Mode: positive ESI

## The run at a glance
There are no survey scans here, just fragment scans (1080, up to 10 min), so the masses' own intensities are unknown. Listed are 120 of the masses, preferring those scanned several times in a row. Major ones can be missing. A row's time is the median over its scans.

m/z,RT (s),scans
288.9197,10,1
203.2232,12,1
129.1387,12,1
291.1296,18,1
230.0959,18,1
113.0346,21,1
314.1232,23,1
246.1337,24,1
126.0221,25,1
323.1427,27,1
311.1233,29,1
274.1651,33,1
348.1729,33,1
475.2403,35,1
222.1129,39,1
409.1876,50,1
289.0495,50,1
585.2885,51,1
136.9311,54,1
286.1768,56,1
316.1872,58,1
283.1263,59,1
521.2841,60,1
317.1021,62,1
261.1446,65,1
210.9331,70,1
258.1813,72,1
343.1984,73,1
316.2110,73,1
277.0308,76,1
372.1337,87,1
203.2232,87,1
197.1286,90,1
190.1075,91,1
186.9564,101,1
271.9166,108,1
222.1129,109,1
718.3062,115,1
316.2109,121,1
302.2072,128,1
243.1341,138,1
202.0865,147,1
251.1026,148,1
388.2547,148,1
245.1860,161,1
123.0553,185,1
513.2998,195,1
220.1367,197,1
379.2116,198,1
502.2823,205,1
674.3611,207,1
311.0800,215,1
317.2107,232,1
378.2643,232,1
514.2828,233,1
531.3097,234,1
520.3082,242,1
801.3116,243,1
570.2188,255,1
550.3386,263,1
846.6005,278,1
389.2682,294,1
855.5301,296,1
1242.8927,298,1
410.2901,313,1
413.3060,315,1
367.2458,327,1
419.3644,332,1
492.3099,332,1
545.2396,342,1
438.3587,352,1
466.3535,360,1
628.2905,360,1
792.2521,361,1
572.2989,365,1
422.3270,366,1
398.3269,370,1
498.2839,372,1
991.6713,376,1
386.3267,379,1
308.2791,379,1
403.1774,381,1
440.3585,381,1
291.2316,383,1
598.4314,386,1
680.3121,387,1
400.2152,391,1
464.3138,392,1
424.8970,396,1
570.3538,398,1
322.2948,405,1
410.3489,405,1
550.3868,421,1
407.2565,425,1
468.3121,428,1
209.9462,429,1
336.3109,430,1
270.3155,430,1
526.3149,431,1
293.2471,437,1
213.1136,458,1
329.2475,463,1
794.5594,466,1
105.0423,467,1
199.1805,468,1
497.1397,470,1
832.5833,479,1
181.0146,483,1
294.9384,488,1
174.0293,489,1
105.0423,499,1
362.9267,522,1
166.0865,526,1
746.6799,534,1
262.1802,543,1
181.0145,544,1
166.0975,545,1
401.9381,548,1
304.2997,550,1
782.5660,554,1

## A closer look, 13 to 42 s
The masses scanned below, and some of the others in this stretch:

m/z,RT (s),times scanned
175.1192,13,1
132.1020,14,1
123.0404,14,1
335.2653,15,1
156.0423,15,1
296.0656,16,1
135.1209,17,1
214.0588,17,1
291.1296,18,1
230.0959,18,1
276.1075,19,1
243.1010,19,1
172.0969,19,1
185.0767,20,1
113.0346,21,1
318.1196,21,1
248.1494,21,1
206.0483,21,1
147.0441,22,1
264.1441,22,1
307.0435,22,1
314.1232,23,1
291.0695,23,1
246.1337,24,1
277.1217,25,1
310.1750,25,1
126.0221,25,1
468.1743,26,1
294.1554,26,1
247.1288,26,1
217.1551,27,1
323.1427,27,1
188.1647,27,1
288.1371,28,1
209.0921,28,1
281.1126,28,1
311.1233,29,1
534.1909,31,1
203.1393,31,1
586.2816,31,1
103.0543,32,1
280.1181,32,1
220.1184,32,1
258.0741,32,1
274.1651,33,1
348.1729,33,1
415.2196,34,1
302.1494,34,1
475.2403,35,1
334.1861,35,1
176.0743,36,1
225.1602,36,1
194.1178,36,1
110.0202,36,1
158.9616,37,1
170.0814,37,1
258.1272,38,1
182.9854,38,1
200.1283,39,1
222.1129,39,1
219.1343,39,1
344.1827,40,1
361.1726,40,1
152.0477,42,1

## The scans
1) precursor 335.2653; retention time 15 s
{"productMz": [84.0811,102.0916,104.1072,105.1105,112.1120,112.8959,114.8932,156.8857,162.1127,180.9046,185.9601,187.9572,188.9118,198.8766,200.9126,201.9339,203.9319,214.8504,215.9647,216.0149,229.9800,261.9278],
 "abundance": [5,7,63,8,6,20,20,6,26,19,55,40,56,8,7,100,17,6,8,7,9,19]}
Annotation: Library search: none. No confident formula. Fragments with one fitting formula: 162.1127 C7H16NO3+, 112.1120 C7H14N+, 104.1072 C5H14NO+, 102.0916 C5H12NO+, 84.0811 C5H10N+.

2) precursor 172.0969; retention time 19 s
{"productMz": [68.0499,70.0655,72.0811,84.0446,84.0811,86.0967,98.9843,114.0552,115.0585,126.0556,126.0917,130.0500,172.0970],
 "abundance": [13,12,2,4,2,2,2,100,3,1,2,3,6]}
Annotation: Likely formula C8H13NO3 ([M+H]+, ion C8H14NO3+). (p = 0.97).
Structure candidates for C8H13NO3 [M+H]+, most likely first:
- 0.15 CC(=O)CC1CCC(C(=O)O)N1 (in silico)
- 0.85 other
Peaks:
- 68.0499 C4H6N+ loss of C4H8O3
- 70.0655 C4H8N+ loss of C4H6O3
- 84.0446 C4H6NO+ loss of C4H8O2
- 114.0552 C5H8NO2+ loss of C3H6O
- 172.0970 precursor

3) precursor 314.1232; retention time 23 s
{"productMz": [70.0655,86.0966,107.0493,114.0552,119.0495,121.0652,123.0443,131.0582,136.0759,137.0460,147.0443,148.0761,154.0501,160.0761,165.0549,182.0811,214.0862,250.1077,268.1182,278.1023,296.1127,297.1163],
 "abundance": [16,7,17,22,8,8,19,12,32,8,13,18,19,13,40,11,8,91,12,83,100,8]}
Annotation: Likely formula C14H19NO7 ([M+H]+, ion C14H20NO7+). (p = 0.99).
Structure candidates for C14H19NO7 [M+H]+, most likely first:
- 0.13 O=C(O)C(Cc1ccc(O)cc1)NCC1(O)OCC(O)C1O (in silico)
- 0.06 O=C(O)C(Cc1ccc(O)cc1)NCC(=O)C(O)C(O)CO (in silico)
- 0.81 other
Peaks:
- 70.0655 C4H8N+
- 86.0966 C5H12N+
- 107.0493 C7H7O+
- 114.0552 C5H8NO2+
- 119.0495 C8H7O+ loss of C6H13NO6
- 121.0652 C8H9O+ loss of C6H11NO6
- 123.0443 C7H7O2+ loss of C7H13NO5
- 136.0759 C8H10NO+ loss of C6H10O6
- 147.0443 C9H7O2+ loss of C5H13NO5
- 148.0761 C9H10NO+ loss of C5H10O6
- 154.0501 C7H8NO3+ loss of C7H12O4
- 160.0761 C10H10NO+ loss of C4H10O6
- 165.0549 C9H9O3+ loss of C5H11NO4
- 182.0811 C9H12NO3+ loss of C5H8O4
- 214.0862 C13H12NO2+
- 250.1077 C13H16NO4+ loss of CH2O2 + H2O
- 268.1182 C13H18NO5+ loss of CH2O2
- 278.1023 C14H16NO5+ loss of 2 H2O
- 296.1127 C14H18NO6+ loss of H2O

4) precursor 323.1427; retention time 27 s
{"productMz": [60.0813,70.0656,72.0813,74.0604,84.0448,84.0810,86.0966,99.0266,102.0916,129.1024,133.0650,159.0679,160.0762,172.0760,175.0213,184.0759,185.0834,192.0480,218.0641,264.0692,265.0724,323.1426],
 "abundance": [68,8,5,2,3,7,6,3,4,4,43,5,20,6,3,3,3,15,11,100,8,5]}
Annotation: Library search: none. Candidate ion formulas, none certain: C16H23N2O3S+ 0.58. Top candidate: [M+H]+ of C16H22N2O3S. If C16H23N2O3S+: assigned ions: 264.0692 C13H14NO3S+, 218.0641 C12H12NOS+, 192.0480 C10H10NOS+, 172.0760 C11H10NO+, 160.0762 C10H10NO+, 133.0650 C9H9O+, 129.1024 C6H13N2O+, 102.0916 C5H12NO+, 86.0966 C5H12N+, 84.0810 C5H10N+, 72.0813 C4H10N+, 70.0656 C4H8N+, 60.0813 C3H10N+. Mass differences fit C3H9N to 264.0692.

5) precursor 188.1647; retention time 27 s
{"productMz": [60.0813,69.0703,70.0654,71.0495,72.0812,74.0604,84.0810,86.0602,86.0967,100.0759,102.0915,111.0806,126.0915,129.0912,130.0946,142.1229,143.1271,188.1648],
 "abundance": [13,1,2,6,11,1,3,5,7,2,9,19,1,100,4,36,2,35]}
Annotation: The ion is C10H22NO2+. (p = 1.00).
Peaks:
- 60.0813 C3H10N+ loss of C7H12O2
- 71.0495 C4H7O+ loss of C6H15NO
- 72.0812 C4H10N+ loss of C6H12O2
- 86.0602 C4H8NO+ loss of C6H14O
- 86.0967 C5H12N+ loss of C5H10O2
- 102.0915 C5H12NO+ loss of C5H10O
- 111.0806 C7H11O+
- 129.0912 C7H13O2+ loss of C3H9N
- 142.1229 C8H16NO+ loss of C2H6O
- 188.1648 precursor

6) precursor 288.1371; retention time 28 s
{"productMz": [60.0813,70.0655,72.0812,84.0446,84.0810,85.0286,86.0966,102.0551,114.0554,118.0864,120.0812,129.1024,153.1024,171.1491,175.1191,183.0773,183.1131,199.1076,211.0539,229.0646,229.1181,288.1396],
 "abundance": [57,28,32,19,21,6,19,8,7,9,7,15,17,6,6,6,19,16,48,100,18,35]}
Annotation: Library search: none. Candidate ion formulas, none certain: C12H22N3O3S+ 0.14. Mass differences fit C3H9N to 229.0646. Fragments with one fitting formula: 153.1024 C8H13N2O+, 129.1024 C6H13N2O+, 120.0812 C8H10N+, 118.0864 C5H12NO2+, 114.0554 C5H8NO2+, 102.0551 C4H8NO2+, 86.0966 C5H12N+, 85.0286 C4H5O2+, 84.0810 C5H10N+, 84.0446 C4H6NO+, 72.0812 C4H10N+, 70.0655 C4H8N+, 60.0813 C3H10N+.

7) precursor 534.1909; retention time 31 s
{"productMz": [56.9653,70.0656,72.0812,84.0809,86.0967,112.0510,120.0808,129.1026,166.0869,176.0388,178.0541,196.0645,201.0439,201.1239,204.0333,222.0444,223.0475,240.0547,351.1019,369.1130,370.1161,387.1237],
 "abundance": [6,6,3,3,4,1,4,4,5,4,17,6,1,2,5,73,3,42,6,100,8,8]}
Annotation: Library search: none. Candidate ion formulas, none certain: C25H32N3O8S+ 0.18. Fragments with one fitting formula: 70.0656 C4H8N+.

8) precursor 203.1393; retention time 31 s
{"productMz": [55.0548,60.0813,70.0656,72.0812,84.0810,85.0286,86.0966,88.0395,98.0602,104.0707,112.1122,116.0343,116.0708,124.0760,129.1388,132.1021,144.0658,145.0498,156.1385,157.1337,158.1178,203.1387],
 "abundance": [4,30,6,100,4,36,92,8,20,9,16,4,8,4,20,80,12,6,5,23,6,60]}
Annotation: Tentatively Ala-Leu, CC(C)CC(NC(=O)C(C)N)C(=O)O or a related isomer (C9H18N2O3, [M+H]+). (p = 0.60).
Peaks:
- 60.0813 C3H10N+ loss of C6H9NO3
- 70.0656 C4H8N+ loss of C5H11NO3
- 72.0812 C4H10N+ loss of C5H9NO3
- 85.0286 C4H5O2+ loss of C5H14N2O
- 86.0966 C5H12N+ loss of C4H7NO3
- 88.0395 C3H6NO2+ loss of C6H13NO
- 98.0602 C5H8NO+ loss of C4H11NO2
- 104.0707 C4H10NO2+ loss of C5H9NO
- 112.1122 C7H14N+ loss of C2H5NO3
- 116.0343 C4H6NO3+ loss of C5H13N
- 116.0708 C5H10NO2+ loss of C4H9NO
- 129.1388 C7H17N2+ loss of C2H2O3
- 132.1021 C6H14NO2+ loss of C3H5NO
- 144.0658 C6H10NO3+ loss of C3H9N
- 157.1337 C8H17N2O+ loss of CH2O2
- 158.1178 C8H16NO2+ loss of CH3NO
- 203.1387 precursor

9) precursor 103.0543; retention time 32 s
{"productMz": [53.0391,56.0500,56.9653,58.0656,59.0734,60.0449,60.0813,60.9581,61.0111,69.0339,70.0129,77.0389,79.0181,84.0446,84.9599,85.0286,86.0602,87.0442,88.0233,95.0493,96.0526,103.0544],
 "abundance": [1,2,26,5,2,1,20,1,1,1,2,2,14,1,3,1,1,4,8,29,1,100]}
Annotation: The ion is C8H7+. May be an in-source fragment.

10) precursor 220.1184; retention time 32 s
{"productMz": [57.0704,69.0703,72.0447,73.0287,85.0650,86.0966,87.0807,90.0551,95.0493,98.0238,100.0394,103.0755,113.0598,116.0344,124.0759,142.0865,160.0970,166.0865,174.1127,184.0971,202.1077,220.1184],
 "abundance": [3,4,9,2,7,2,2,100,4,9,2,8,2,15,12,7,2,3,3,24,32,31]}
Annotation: [M+H]+, C9H17NO5, CC(C)(CO)C(O)C(=O)NCCC(=O)O, pantothenic acid [level 2].
Peaks:
- 57.0704 C4H9+ loss of C5H9NO5
- 69.0703 C5H9+ loss of C4H9NO5
- 72.0447 C3H6NO+ loss of C6H12O4
- 73.0287 C3H5O2+ loss of C6H13NO3
- 85.0650 C5H9O+ loss of C4H9NO4
- 86.0966 C5H12N+ loss of C4H6O5
- 87.0807 C5H11O+ loss of C4H7NO4
- 90.0551 C3H8NO2+ loss of C6H10O3
- 95.0493 C6H7O+
- 98.0238 C4H4NO2+
- 100.0394 C4H6NO2+ loss of C5H12O3
- 103.0755 C5H11O2+ loss of C4H7NO3
- 113.0598 C6H9O2+ loss of C3H9NO3
- 116.0344 C4H6NO3+ loss of C5H12O2
- 124.0759 C7H10NO+
- 142.0865 C7H12NO2+ loss of C2H6O3
- 160.0970 C7H14NO3+ loss of C2H4O2
- 166.0865 C9H12NO2+ loss of 3 H2O
- 174.1127 C8H16NO3+ loss of CH2O2
- 184.0971 C9H14NO3+ loss of 2 H2O
- 202.1077 C9H16NO4+ loss of H2O
- 220.1184 precursor

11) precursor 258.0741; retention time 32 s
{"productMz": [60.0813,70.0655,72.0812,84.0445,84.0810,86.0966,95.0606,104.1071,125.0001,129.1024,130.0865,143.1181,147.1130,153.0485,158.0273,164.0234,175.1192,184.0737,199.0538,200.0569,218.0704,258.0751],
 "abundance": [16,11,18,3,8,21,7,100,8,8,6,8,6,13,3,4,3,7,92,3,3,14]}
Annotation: Appears at about the same time as scan 10, and the two masses fit one molecule, C9H17NO5, as [M+H]+ there and [M+K]+ here. From this scan alone: Best ion formula, uncertain: C12H13NNaO4+. Another ion of the same compound would help confirm this. Some main peaks are unassigned, so the spectrum may be mixed.

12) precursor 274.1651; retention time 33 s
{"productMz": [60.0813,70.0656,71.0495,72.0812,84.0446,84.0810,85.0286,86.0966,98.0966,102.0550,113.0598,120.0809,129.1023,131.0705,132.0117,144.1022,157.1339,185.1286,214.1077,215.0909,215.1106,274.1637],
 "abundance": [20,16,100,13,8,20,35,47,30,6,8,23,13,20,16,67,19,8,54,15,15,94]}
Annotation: Likely the lipid CAR 6:1;O (C13H23NO5, [M+H]+). (p = 0.82).
Peaks:
- 60.0813 C3H10N+
- 70.0656 C4H8N+
- 71.0495 C4H7O+
- 72.0812 C4H10N+
- 84.0446 C4H6NO+ loss of C9H18O4
- 84.0810 C5H10N+ loss of C8H14O5
- 85.0286 C4H5O2+ loss of C9H19NO3
- 86.0966 C5H12N+ loss of C8H12O5
- 98.0966 C6H12N+ loss of C7H12O5
- 102.0550 C4H8NO2+ loss of C9H16O3
- 113.0598 C6H9O2+ loss of C7H15NO3
- 120.0809 C8H10N+
- 131.0705 C6H11O3+ loss of C7H13NO2
- 144.1022 C7H14NO2+ loss of C6H10O3
- 214.1077 C10H16NO4+ loss of C3H8O
- 215.0909 C10H15O5+ loss of C3H9N
- 274.1637 precursor

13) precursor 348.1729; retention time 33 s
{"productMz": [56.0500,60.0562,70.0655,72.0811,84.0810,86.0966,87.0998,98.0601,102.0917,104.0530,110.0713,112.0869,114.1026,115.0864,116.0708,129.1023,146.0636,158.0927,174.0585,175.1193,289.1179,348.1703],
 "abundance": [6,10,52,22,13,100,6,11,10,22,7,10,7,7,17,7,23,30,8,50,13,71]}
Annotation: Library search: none. No confident formula. Fragments with one fitting formula: 158.0927 C6H12N3O2+, 129.1023 C6H13N2O+, 116.0708 C5H10NO2+, 115.0864 C5H11N2O+, 114.1026 C5H12N3+, 112.0869 C5H10N3+, 110.0713 C5H8N3+, 102.0917 C5H12NO+, 98.0601 C5H8NO+, 86.0966 C5H12N+, 84.0810 C5H10N+, 72.0811 C4H10N+, 70.0655 C4H8N+, 56.0500 C3H6N+.

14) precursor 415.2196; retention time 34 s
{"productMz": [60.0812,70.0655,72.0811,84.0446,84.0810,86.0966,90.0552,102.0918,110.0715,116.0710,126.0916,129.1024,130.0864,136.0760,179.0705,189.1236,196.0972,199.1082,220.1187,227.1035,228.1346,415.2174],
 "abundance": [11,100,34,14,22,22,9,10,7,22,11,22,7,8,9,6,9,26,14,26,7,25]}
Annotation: Best ion formula, uncertain: C18H31N4O7+. (p = 0.77).
Peaks:
- 60.0812 C3H10N+
- 70.0655 C4H8N+
- 72.0811 C4H10N+
- 84.0446 C4H6NO+
- 84.0810 C5H10N+
- 86.0966 C5H12N+
- 90.0552 C3H8NO2+
- 102.0918 C5H12NO+
- 110.0715 C5H8N3+
- 116.0710 C5H10NO2+
- 126.0916 C7H12NO+
- 129.1024 C6H13N2O+
- 130.0864 C6H12NO2+
- 136.0760 C8H10NO+
- 179.0705 C10H11O3+
- 189.1236 C8H17N2O3+
- 196.0972 C10H14NO3+
- 199.1082 C9H15N2O3+
- 220.1187 C9H18NO5+ loss of C9H13N3O2
- 227.1035 C10H15N2O4+ loss of C8H16N2O3
- 228.1346 C10H18N3O3+ loss of C8H13NO4
- 415.2174 precursor

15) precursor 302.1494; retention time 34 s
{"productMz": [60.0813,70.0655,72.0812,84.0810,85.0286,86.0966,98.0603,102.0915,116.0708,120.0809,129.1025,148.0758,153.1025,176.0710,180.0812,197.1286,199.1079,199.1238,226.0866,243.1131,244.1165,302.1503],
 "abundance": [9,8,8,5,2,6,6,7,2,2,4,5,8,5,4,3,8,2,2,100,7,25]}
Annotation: Likely formula C16H19N3O3 ([M+H]+, ion C16H20N3O3+). (p = 0.72).
Peaks:
- 60.0813 C3H10N+
- 70.0655 C4H8N+
- 72.0812 C4H10N+
- 84.0810 C5H10N+
- 86.0966 C5H12N+
- 98.0603 C5H8NO+
- 102.0915 C5H12NO+
- 148.0758 C9H10NO+ loss of C7H10N2O2
- 153.1025 C8H13N2O+ loss of C8H7NO2
- 176.0710 C10H10NO2+ loss of C6H10N2O
- 199.1079 C9H15N2O3+ loss of C7H5N
- 243.1131 C14H15N2O2+ loss of C2H5NO
- 302.1503 precursor

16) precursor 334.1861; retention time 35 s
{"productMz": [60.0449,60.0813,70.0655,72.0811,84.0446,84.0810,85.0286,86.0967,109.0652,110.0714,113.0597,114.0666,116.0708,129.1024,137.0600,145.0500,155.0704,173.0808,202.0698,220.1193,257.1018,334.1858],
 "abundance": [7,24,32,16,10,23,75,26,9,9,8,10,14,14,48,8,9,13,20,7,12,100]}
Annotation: Likely the lipid CAR 8:1;O3 (C15H27NO7, [M+H]+). (p = 0.82).
Peaks:
- 60.0449 C2H6NO+
- 60.0813 C3H10N+
- 70.0655 C4H8N+
- 72.0811 C4H10N+
- 84.0446 C4H6NO+
- 84.0810 C5H10N+
- 85.0286 C4H5O2+
- 86.0967 C5H12N+
- 109.0652 C7H9O+
- 113.0597 C6H9O2+
- 116.0708 C5H10NO2+
- 137.0600 C8H9O2+
- 145.0500 C6H9O4+ loss of C9H19NO3
- 155.0704 C8H11O3+ loss of C7H17NO4
- 173.0808 C8H13O4+ loss of C7H15NO3
- 220.1193 C9H18NO5+ loss of C6H10O2
- 257.1018 C12H17O6+
- 334.1858 precursor

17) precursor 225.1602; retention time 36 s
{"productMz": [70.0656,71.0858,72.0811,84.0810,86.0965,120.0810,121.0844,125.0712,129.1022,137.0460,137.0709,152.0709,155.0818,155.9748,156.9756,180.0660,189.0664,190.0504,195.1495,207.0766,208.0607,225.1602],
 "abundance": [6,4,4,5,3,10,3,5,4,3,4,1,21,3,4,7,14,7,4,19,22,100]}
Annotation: Best ion formula, uncertain: C12H21N2O2+. Another ion of the same compound would help confirm this.

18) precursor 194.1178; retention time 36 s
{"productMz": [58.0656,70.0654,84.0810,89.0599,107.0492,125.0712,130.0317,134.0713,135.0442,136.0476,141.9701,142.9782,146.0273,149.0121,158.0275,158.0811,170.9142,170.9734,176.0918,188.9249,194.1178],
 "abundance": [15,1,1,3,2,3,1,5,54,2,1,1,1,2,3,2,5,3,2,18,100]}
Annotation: [M]+ of C11H16NO2; best candidate, uncertain: (4-carboxyphenyl)methyl-trimethylazanium, C[N+](C)(C)Cc1ccc(C(=O)O)cc1. (p = 0.65).
Structure candidates for C11H16NO2 [M]+, most likely first:
- 0.65 (4-carboxyphenyl)methyl-trimethylazanium, C[N+](C)(C)Cc1ccc(C(=O)O)cc1
- 0.03 (3-carboxyphenyl)methyl-trimethylazanium, C[N+](C)(C)Cc1cccc(C(=O)O)c1
- 0.32 other
Peaks:
- 58.0656 C3H8N+ loss of C8H8O2
- 107.0492 C7H7O+ loss of C4H9NO
- 135.0442 C8H7O2+ loss of C3H9N
- 194.1178 precursor

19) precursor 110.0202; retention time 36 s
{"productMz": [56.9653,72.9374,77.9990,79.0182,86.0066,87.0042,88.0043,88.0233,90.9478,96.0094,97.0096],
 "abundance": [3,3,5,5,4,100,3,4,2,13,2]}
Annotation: Likely inorganic or metal-containing ion. (p = 0.92)

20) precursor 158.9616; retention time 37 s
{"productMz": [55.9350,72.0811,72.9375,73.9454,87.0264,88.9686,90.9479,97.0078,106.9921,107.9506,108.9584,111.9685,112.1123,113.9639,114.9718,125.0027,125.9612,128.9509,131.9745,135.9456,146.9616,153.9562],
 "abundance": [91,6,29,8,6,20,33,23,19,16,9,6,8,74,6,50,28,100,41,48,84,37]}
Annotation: Likely salt cluster ion. (p = 0.80)

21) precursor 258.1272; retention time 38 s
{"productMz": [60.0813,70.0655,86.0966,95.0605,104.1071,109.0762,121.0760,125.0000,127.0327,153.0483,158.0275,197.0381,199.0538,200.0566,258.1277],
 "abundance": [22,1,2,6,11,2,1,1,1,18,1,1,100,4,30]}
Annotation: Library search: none. Candidate ion formulas, none certain: C11H20N3O2S+ 0.73; C19H16N+ 0.27. Top candidate: [M+H]+ of C11H19N3O2S. If C11H20N3O2S+: fragment formulas: 199.0538 C8H11N2O2S+, 153.0483 C7H9N2S+, 104.1071 C5H14NO+, 95.0605 C5H7N2+, 60.0813 C3H10N+. Mass differences fit C3H9N to 199.0538.

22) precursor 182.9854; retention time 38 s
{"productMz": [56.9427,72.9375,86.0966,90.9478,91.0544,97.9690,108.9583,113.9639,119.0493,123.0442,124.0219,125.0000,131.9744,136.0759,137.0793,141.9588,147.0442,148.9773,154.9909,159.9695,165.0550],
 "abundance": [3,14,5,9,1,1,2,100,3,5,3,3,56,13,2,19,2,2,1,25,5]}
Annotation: Likely inorganic or metal-containing ion. (p = 0.80)

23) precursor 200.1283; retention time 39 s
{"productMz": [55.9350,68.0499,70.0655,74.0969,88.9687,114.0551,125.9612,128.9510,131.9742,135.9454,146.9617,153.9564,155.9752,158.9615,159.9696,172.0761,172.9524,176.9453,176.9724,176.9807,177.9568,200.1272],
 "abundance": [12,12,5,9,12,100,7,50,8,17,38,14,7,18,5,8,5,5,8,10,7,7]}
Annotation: Best ion formula, uncertain: C10H18NO3+. May be an in-source fragment. Some main peaks are unassigned, so the spectrum may be mixed.

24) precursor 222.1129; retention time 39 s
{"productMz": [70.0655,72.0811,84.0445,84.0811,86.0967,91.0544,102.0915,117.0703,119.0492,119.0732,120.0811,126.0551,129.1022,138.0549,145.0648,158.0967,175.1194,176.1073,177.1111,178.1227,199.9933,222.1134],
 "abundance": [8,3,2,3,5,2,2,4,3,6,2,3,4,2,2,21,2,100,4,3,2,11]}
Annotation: [M+H]+ of C12H15NO3; best candidate, uncertain: 2-(2-oxopropylamino)-3-phenylpropanoic acid, CC(=O)CNC(Cc1ccccc1)C(=O)O. (p = 0.53).
Structure candidates for C12H15NO3 [M+H]+, most likely first:
- 0.53 2-(2-oxopropylamino)-3-phenylpropanoic acid, CC(=O)CNC(Cc1ccccc1)C(=O)O
- 0.47 other
Peaks:
- 70.0655 C4H8N+ loss of C8H8O3
- 86.0967 C5H12N+ loss of C7H4O3
- 158.0967 C11H12N+ loss of CH2O2 + H2O
- 176.1073 C11H14NO+ loss of CH2O2
- 222.1134 precursor

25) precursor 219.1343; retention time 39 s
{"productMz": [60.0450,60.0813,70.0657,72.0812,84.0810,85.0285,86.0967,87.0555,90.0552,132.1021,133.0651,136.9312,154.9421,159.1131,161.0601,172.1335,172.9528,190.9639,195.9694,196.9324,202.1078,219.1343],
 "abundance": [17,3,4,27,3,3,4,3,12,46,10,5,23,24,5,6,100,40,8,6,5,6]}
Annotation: Likely formula C9H18N2O4 ([M+H]+, ion C9H19N2O4+). Some main peaks are unassigned, so the spectrum may be mixed.

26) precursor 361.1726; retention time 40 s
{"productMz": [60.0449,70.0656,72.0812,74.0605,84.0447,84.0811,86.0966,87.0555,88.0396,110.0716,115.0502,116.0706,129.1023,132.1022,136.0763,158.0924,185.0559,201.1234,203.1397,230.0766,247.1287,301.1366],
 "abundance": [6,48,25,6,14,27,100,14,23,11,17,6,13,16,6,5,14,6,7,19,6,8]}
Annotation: Likely formula C14H24N4O7 ([M+H]+, ion C14H25N4O7+). (p = 0.94).
Peaks:
- 60.0449 C2H6NO+
- 70.0656 C4H8N+
- 72.0812 C4H10N+
- 74.0605 C3H8NO+
- 84.0447 C4H6NO+
- 84.0811 C5H10N+
- 86.0966 C5H12N+
- 87.0555 C3H7N2O+
- 88.0396 C3H6NO2+
- 110.0716 C5H8N3+
- 115.0502 C4H7N2O2+
- 116.0706 C5H10NO2+
- 129.1023 C6H13N2O+
- 132.1022 C6H14NO2+
- 136.0763 C8H10NO+
- 158.0924 C6H12N3O2+
- 185.0559 C7H9N2O4+ loss of C7H16N2O3
- 201.1234 C9H17N2O3+ loss of C5H8N2O4
- 203.1397 C9H19N2O3+ loss of C5H6N2O4
- 230.0766 C8H12N3O5+ loss of C6H13NO2
- 247.1287 C10H19N2O5+ loss of C4H6N2O2

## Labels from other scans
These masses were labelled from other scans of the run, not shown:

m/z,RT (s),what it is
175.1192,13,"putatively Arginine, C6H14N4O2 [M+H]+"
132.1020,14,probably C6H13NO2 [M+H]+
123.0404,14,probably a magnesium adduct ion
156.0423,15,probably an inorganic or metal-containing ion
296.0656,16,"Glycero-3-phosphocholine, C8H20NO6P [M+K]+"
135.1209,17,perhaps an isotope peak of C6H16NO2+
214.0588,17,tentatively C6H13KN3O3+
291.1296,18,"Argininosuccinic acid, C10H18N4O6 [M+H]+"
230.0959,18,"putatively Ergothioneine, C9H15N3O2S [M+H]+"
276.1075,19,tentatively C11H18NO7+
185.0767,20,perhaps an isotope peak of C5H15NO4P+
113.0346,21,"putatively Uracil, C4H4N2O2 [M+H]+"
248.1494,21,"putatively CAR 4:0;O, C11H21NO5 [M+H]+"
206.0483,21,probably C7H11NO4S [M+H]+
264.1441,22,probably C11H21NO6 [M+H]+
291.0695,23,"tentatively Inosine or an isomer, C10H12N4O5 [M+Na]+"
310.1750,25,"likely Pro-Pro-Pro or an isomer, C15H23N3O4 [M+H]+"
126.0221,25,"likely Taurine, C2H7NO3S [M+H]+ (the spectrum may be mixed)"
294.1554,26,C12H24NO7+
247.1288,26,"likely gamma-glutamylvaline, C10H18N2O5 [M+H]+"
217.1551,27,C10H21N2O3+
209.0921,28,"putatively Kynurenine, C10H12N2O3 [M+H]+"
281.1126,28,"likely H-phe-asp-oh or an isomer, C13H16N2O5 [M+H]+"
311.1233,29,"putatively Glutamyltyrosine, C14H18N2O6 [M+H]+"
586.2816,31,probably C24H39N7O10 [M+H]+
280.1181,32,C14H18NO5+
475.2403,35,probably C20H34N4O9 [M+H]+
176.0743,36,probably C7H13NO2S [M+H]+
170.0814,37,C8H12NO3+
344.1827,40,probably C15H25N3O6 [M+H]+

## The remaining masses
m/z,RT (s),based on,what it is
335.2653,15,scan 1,no label
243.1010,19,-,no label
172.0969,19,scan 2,probably C8H13NO3 [M+H]+
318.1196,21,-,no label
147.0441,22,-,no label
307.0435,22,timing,probably [M+K]+ of the molecule that gives 291.0695 (tentatively Inosine or an isomer)
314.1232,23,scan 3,probably C14H19NO7 [M+H]+
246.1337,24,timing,probably [M+H-H2O]+ of the molecule that gives 264.1441 (C11H21NO6)
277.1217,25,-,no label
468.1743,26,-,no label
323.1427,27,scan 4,no label
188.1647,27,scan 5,C10H22NO2+
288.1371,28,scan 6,no label
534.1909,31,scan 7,no label
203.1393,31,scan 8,"tentatively Ala-Leu or an isomer, C9H18N2O3 [M+H]+"
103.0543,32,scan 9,probably C8H7+
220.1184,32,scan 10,"putatively pantothenic acid, C9H17NO5 [M+H]+"
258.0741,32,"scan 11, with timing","tentatively C12H13NNaO4+ (the spectrum may be mixed), though it may just be [M+K]+ of the molecule that gives 220.1184 (putatively pantothenic acid)"
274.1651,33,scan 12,"likely CAR 6:1;O, C13H23NO5 [M+H]+"
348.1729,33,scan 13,no label
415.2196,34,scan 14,tentatively C18H31N4O7+
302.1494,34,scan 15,probably C16H19N3O3 [M+H]+
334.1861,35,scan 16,"likely CAR 8:1;O3, C15H27NO7 [M+H]+"
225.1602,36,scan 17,tentatively C12H21N2O2+
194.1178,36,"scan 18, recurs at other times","tentatively (4-carboxyphenyl)methyl-trimethylazanium, C11H16NO2 [M]+, usually a lab contaminant (perhaps background, or a peak's tail)"
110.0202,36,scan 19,probably an inorganic or metal-containing ion
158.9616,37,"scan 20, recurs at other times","probably a salt cluster ion (perhaps background, or a peak's tail)"
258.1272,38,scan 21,no label
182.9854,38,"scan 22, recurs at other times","probably an inorganic or metal-containing ion (perhaps background, or a peak's tail)"
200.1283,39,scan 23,tentatively C10H18NO3+ (the spectrum may be mixed)
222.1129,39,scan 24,"tentatively 2-(2-oxopropylamino)-3-phenylpropanoic acid, C12H15NO3 [M+H]+"
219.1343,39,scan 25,probably C9H18N2O4 [M+H]+ (the spectrum may be mixed)
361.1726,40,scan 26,probably C14H24N4O7 [M+H]+
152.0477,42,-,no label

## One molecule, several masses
- At 22 s, 2 masses probably come from one molecule, C11H21NO6: 264.1441 [M+H]+ and 246.1337 [M+H-H2O]+.
- At 23 s, 2 masses probably come from one molecule, tentatively Inosine or an isomer (C10H12N4O5): 291.0695 [M+Na]+ and 307.0435 [M+K]+.